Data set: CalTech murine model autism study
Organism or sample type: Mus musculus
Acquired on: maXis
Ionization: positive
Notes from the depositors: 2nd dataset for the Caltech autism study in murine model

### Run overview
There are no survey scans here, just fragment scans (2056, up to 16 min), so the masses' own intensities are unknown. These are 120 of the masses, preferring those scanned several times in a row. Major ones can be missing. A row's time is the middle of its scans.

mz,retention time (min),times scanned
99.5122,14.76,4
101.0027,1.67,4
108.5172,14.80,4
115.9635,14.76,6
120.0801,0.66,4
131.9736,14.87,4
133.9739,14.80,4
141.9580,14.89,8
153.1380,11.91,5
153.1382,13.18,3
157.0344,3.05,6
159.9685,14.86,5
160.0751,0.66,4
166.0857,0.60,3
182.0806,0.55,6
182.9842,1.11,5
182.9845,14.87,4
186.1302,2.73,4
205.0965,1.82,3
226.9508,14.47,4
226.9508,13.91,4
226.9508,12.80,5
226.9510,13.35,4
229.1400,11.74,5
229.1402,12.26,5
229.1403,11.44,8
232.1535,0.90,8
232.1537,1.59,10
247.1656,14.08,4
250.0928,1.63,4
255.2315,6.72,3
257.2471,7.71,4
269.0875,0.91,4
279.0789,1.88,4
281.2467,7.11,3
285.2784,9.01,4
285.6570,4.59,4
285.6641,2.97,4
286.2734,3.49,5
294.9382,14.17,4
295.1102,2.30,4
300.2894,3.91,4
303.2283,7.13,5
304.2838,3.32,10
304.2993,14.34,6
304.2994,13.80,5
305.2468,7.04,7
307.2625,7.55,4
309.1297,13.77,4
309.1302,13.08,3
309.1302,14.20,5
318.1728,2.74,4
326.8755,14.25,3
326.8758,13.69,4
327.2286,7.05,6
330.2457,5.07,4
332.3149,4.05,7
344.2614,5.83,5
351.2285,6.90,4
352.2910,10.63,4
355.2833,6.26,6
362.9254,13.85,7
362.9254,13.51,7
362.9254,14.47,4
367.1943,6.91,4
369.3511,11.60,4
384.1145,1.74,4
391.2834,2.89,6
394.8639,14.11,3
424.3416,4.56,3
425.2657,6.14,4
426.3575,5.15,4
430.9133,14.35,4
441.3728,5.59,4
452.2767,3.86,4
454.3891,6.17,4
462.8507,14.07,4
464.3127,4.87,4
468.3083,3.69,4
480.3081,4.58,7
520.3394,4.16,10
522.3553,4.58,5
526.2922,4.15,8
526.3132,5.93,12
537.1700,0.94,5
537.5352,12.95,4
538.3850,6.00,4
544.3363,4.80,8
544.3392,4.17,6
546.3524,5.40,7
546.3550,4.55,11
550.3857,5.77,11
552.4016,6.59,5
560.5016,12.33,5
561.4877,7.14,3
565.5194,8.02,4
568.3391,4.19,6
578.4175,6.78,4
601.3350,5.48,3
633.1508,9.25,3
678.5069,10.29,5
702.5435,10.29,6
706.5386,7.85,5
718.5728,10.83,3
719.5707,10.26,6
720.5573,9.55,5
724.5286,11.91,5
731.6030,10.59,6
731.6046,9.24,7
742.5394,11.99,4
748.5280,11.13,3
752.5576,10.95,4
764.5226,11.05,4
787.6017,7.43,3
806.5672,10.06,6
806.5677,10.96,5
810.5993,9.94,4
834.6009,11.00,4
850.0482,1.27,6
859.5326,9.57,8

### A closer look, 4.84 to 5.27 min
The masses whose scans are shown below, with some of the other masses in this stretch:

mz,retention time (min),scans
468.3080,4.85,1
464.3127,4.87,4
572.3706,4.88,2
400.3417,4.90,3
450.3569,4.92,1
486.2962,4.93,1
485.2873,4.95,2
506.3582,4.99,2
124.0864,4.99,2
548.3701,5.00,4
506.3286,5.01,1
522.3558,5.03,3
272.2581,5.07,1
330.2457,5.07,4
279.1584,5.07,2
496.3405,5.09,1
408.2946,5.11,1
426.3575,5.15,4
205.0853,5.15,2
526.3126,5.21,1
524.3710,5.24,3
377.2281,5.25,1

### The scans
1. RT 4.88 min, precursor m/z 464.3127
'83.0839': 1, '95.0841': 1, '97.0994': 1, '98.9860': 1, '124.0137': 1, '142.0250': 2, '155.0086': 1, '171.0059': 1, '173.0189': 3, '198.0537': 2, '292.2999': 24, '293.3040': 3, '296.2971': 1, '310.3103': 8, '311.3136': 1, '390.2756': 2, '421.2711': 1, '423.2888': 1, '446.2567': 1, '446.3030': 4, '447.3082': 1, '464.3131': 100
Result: Tentative: LPE O-18:2 (C23H46NO6P, [M+H]+).
Annotated peaks: 292.2999: C20H38N+; 310.3103: C20H40NO+; 390.2756: C20H41NO4P+ (C3H6O2 lost); 446.3030: C23H45NO5P+ (H2O lost); 464.3131: C23H47NO6P+ precursor

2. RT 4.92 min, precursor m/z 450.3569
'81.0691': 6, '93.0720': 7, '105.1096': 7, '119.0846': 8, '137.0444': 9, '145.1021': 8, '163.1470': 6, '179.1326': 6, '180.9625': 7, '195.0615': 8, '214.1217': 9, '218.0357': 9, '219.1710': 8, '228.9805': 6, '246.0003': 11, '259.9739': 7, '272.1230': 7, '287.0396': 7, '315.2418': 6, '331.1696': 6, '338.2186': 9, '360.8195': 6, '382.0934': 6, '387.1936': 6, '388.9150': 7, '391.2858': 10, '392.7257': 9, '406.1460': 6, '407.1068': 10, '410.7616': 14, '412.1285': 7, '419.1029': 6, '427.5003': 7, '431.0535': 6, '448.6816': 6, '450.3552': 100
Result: Best ion formula, uncertain: C27H48NO4+. A better scan would help confirm this.

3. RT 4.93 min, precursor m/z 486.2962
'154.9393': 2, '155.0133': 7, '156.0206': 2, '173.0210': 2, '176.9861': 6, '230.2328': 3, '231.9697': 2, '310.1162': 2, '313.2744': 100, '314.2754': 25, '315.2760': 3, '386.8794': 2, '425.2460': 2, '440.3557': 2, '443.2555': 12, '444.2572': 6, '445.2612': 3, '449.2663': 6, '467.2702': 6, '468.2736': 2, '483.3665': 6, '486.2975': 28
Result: Comes out with scan 1, and together they fit one molecule, C23H46NO6P, as [M+H]+ there and [M+Na]+ here. That would make the ion C23H46NNaO6P+.

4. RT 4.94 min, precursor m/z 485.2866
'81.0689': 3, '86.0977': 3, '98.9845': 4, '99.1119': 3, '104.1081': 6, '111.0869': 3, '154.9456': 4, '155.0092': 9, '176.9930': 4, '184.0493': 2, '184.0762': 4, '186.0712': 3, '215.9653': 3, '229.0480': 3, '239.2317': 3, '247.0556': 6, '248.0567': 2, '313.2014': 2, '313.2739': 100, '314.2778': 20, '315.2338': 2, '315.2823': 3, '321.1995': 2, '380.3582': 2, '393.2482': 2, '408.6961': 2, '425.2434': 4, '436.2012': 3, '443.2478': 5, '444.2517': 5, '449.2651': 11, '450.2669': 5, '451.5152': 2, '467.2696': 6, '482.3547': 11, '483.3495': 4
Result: Probably LPG 16:0, C22H45O9P, as [M+H]+. Confidence 0.73.
Annotated peaks: 155.0092: C3H8O5P+; 247.0556: C6H16O8P+; 313.2739: C19H37O3+; 449.2651: C22H42O7P+ (2 H2O lost)

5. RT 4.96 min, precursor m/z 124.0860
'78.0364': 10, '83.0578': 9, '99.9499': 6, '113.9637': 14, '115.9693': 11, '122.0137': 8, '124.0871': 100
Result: Best ion formula, uncertain: C6H10N3+. A better scan would help confirm this.

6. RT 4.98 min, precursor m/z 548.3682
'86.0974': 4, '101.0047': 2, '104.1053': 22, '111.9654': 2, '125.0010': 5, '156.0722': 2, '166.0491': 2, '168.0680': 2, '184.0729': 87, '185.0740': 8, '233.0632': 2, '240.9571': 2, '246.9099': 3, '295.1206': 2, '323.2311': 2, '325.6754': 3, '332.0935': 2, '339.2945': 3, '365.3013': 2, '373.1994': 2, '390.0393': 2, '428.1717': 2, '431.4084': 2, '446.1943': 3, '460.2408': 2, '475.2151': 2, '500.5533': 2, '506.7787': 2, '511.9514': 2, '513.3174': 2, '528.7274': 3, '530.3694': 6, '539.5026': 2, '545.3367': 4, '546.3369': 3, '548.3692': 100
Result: Level 3: LPC 20:2 | C28H54NO7P | [M+H]+.
Annotated peaks: 184.0729: C5H15NO4P+; 548.3692: C28H55NO7P+ precursor

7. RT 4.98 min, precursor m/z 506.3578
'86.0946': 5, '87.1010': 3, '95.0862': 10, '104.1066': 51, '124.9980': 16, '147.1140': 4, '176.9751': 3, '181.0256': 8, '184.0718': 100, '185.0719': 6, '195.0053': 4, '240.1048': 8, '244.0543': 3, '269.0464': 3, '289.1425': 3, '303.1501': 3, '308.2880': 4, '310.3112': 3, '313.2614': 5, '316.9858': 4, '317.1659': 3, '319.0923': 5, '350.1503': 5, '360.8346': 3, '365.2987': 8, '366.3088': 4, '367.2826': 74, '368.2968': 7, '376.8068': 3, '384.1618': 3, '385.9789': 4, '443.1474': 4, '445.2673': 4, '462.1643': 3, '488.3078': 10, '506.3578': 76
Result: A weak lead: LPC O-18:2, C26H52NO6P, [M+H]+. Confidence 0.64.
Annotated peaks: 104.1066: C5H14NO+; 181.0256: C5H10O5P+; 184.0718: C5H15NO4P+; 195.0053: C5H8O6P+; 506.3578: C26H53NO6P+ precursor

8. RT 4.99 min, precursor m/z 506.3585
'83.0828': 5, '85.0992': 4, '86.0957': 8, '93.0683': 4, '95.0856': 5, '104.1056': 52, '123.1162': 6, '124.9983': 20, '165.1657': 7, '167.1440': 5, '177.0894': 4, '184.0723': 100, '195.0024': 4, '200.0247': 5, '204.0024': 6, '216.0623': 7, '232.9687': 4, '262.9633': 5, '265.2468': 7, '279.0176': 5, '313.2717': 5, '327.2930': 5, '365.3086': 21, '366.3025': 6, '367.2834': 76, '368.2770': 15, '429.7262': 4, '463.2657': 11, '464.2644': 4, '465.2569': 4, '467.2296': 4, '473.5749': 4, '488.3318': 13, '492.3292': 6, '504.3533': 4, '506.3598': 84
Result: Likely formula C26H52NO6P ([M+H]+, ion C26H53NO6P+). Confidence 0.90. Likely class: Glycerophospholipids.
Annotated peaks: 86.0957: C5H12N+; 95.0856: C7H11+; 104.1056: C5H14NO+; 123.1162: C9H15+; 124.9983: C2H6O4P+; 177.0894: C11H13O2+; 184.0723: C5H15NO4P+; 216.0623: C5H15NO6P+; 313.2717: C19H37O3+

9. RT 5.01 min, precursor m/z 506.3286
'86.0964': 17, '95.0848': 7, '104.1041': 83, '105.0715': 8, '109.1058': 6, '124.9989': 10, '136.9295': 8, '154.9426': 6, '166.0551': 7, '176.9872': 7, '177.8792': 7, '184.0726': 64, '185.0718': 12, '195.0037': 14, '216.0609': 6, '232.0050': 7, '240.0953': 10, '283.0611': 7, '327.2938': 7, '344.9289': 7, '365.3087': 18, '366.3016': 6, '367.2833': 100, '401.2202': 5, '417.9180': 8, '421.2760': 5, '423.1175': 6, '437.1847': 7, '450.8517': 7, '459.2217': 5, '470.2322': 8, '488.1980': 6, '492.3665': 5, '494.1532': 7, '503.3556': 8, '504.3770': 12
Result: Losses from the precursor: C2H8NO4P to 365.3087. By mass alone: 95.0848 C7H11+, 86.0964 C5H12N+.

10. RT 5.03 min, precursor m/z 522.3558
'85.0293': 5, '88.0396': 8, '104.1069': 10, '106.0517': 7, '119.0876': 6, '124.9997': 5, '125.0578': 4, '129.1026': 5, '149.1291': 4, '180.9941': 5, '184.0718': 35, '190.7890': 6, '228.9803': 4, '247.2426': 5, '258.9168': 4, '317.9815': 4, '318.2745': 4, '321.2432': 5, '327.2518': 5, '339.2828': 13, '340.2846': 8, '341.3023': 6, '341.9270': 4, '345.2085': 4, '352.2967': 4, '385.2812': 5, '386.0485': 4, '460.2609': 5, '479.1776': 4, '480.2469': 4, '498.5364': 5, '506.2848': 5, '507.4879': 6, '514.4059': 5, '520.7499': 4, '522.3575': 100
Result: Lipid: LPC 18:1 (C26H52NO7P, [M+H]+).
Annotated peaks: 88.0396: C3H6NO2+; 104.1069: C5H14NO+; 124.9997: C2H6O4P+; 184.0718: C5H15NO4P+; 327.2518: C19H35O4+; 340.2846: C20H38NO3+; 341.3023: C21H41O3+; 522.3575: C26H53NO7P+ precursor

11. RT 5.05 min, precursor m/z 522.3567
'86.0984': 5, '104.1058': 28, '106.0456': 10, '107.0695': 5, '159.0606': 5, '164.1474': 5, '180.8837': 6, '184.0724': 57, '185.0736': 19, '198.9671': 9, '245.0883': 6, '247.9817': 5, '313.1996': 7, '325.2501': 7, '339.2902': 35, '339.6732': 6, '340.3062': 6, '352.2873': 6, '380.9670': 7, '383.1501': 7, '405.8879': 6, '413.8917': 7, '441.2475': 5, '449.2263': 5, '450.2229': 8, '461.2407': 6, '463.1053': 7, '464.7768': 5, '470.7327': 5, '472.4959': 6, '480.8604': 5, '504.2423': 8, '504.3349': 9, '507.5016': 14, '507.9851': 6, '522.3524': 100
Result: lysophosphatidylcholine; LPC 18:1; C26H52NO7P; [M+H]+.
Annotated peaks: 104.1058: C5H14NO+; 107.0695: C4H11O3+; 184.0724: C5H15NO4P+; 339.2902: C24H37N+•; 522.3524: C26H53NO7P+ precursor

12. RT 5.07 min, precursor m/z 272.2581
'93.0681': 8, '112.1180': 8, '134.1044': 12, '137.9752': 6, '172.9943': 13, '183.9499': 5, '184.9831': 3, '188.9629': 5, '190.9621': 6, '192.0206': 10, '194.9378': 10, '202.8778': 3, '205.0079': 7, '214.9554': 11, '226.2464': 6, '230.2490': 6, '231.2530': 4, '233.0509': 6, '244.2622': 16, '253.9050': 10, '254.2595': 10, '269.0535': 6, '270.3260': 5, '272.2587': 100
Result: Ion formula C16H34NO2+; adduct and structure open.

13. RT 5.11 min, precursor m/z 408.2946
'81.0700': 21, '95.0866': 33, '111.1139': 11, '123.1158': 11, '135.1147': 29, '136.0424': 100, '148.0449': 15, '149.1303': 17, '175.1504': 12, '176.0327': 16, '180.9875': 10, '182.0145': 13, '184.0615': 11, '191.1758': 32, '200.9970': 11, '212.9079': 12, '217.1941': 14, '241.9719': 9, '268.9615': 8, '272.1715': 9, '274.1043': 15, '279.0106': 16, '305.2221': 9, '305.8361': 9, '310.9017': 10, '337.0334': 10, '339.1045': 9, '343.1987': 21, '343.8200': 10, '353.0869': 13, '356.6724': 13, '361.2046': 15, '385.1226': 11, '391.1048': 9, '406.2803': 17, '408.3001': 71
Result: By mass alone: 123.1158 C9H15+, 81.0700 C6H9+.

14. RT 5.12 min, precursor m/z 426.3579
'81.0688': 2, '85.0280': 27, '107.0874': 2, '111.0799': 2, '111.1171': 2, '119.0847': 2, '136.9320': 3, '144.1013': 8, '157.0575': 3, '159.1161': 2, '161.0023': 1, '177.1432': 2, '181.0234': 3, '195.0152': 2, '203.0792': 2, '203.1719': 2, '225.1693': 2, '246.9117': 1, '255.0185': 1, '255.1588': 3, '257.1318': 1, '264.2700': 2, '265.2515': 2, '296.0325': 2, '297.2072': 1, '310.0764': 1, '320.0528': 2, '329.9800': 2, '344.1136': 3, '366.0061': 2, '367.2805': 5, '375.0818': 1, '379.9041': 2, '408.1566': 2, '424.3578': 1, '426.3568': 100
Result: Lipid: CAR 18:1 (C25H47NO4, [M+H]+).
Annotated peaks: 81.0688: C6H9+; 85.0280: C4H5O2+; 111.0799: C7H11O+; 111.1171: C8H15+; 119.0847: C9H11+; 144.1013: C7H14NO2+; 159.1161: C12H15+; 255.1588: C14H23O4+; 265.2515: C18H33O+; 367.2805: C22H39O4+ (C3H9N lost); 426.3568: C25H48NO4+ precursor

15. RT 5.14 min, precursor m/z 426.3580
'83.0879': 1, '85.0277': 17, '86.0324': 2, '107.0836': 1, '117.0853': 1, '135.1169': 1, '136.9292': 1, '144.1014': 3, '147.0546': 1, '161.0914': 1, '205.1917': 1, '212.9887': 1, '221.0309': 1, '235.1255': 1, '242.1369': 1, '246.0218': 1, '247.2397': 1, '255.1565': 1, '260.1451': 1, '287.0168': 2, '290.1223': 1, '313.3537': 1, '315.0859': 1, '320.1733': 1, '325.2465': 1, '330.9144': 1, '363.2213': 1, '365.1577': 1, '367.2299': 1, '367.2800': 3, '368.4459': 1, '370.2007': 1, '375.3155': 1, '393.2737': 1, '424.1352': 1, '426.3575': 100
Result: CAR 18:1, C25H47NO4, [M+H]+; acylcarnitine by its class-specific fragments.
Annotated peaks: 85.0277: C4H5O2+; 135.1169: C10H15+; 144.1014: C7H14NO2+; 242.1369: C12H20NO4+; 247.2397: C18H31+; 255.1565: C14H23O4+; 426.3575: C25H48NO4+ precursor

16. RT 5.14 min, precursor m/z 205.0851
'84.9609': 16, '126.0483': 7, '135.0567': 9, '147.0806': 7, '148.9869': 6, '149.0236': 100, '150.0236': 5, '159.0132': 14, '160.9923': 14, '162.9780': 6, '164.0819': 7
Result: Ion formula C12H13O3+; adduct and structure open. A better scan would help confirm this. Confidence 0.97.
Annotated peaks: 147.0806: C10H11O+ (C2H2O2 lost); 149.0236: C8H5O3+ (C4H8 lost)

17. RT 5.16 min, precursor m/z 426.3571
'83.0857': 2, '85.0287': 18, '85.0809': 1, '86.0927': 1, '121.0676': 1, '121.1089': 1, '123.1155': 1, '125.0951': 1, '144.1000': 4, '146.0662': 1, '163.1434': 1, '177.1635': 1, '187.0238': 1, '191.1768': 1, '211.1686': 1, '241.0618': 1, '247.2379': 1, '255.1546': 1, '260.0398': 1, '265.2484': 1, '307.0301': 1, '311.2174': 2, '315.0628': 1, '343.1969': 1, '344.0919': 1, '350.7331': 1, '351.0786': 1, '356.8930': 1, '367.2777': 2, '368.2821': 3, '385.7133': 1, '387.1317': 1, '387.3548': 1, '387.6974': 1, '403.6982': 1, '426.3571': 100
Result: Ion formula C25H48NO4+; adduct and structure open. Confidence 1.00. Likely class: Fatty Acyls.
Annotated peaks: 83.0857: C6H11+; 85.0287: C4H5O2+; 125.0951: C8H13O+; 177.1635: C13H21+; 426.3571: C25H48NO4+ precursor

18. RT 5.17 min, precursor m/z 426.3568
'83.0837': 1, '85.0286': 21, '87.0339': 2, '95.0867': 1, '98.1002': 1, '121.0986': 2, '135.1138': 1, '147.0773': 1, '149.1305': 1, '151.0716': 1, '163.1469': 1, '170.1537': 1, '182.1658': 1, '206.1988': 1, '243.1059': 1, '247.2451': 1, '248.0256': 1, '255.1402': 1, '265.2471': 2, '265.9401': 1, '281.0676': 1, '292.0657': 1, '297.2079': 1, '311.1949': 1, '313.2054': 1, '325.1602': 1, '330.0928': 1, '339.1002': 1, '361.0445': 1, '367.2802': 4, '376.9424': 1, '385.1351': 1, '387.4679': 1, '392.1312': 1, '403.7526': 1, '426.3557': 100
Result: Ion formula C25H48NO4+; adduct and structure open. Confidence 0.99. Likely class: Fatty Acyls.
Annotated peaks: 85.0286: C4H5O2+; 426.3557: C25H48NO4+ precursor

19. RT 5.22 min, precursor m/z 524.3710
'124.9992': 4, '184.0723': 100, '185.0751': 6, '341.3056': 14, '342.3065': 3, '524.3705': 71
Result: Ion formula C26H55NO7P+; adduct and structure open. Confidence 1.00. Likely class: Glycerophospholipids.
Annotated peaks: 124.9992: C2H6O4P+; 184.0723: C5H15NO4P+; 341.3056: C24H39N+•; 524.3705: C26H55NO7P+ precursor

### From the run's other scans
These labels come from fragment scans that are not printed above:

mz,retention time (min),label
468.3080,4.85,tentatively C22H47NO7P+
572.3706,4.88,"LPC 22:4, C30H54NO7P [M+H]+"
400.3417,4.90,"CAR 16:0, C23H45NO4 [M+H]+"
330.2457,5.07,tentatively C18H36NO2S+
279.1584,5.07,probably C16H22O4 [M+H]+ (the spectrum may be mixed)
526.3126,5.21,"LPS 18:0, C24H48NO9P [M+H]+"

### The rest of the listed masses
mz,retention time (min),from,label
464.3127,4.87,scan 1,"tentatively LPE O-18:2 or an isomer, C23H46NO6P [M+H]+"
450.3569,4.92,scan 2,tentatively C27H48NO4+
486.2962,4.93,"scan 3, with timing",probably [M+Na]+ of the molecule that gives 464.3127 (tentatively LPE O-18:2 or an isomer)
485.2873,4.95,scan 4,"likely LPG 16:0, C22H45O9P [M+H]+"
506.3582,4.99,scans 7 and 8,"tentatively LPC O-18:2, C26H52NO6P [M+H]+"
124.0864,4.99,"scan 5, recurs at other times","tentatively C6H10N3+ (perhaps background, or a peak's tail)"
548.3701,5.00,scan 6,"LPC 20:2, C28H54NO7P [M+H]+"
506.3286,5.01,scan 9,unknown
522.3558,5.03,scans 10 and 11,"LPC 18:1, C26H52NO7P [M+H]+"
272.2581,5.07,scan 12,probably C16H34NO2+
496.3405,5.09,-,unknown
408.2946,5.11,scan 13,unknown
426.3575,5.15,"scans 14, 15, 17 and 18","CAR 18:1, C25H47NO4 [M+H]+"
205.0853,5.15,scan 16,probably C12H13O3+
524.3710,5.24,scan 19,C26H55NO7P+
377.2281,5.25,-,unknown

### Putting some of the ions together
- At 4.87 min, 2 masses probably come from one molecule, tentatively LPE O-18:2 or an isomer (C23H46NO6P): 464.3127 [M+H]+ and 486.2962 [M+Na]+.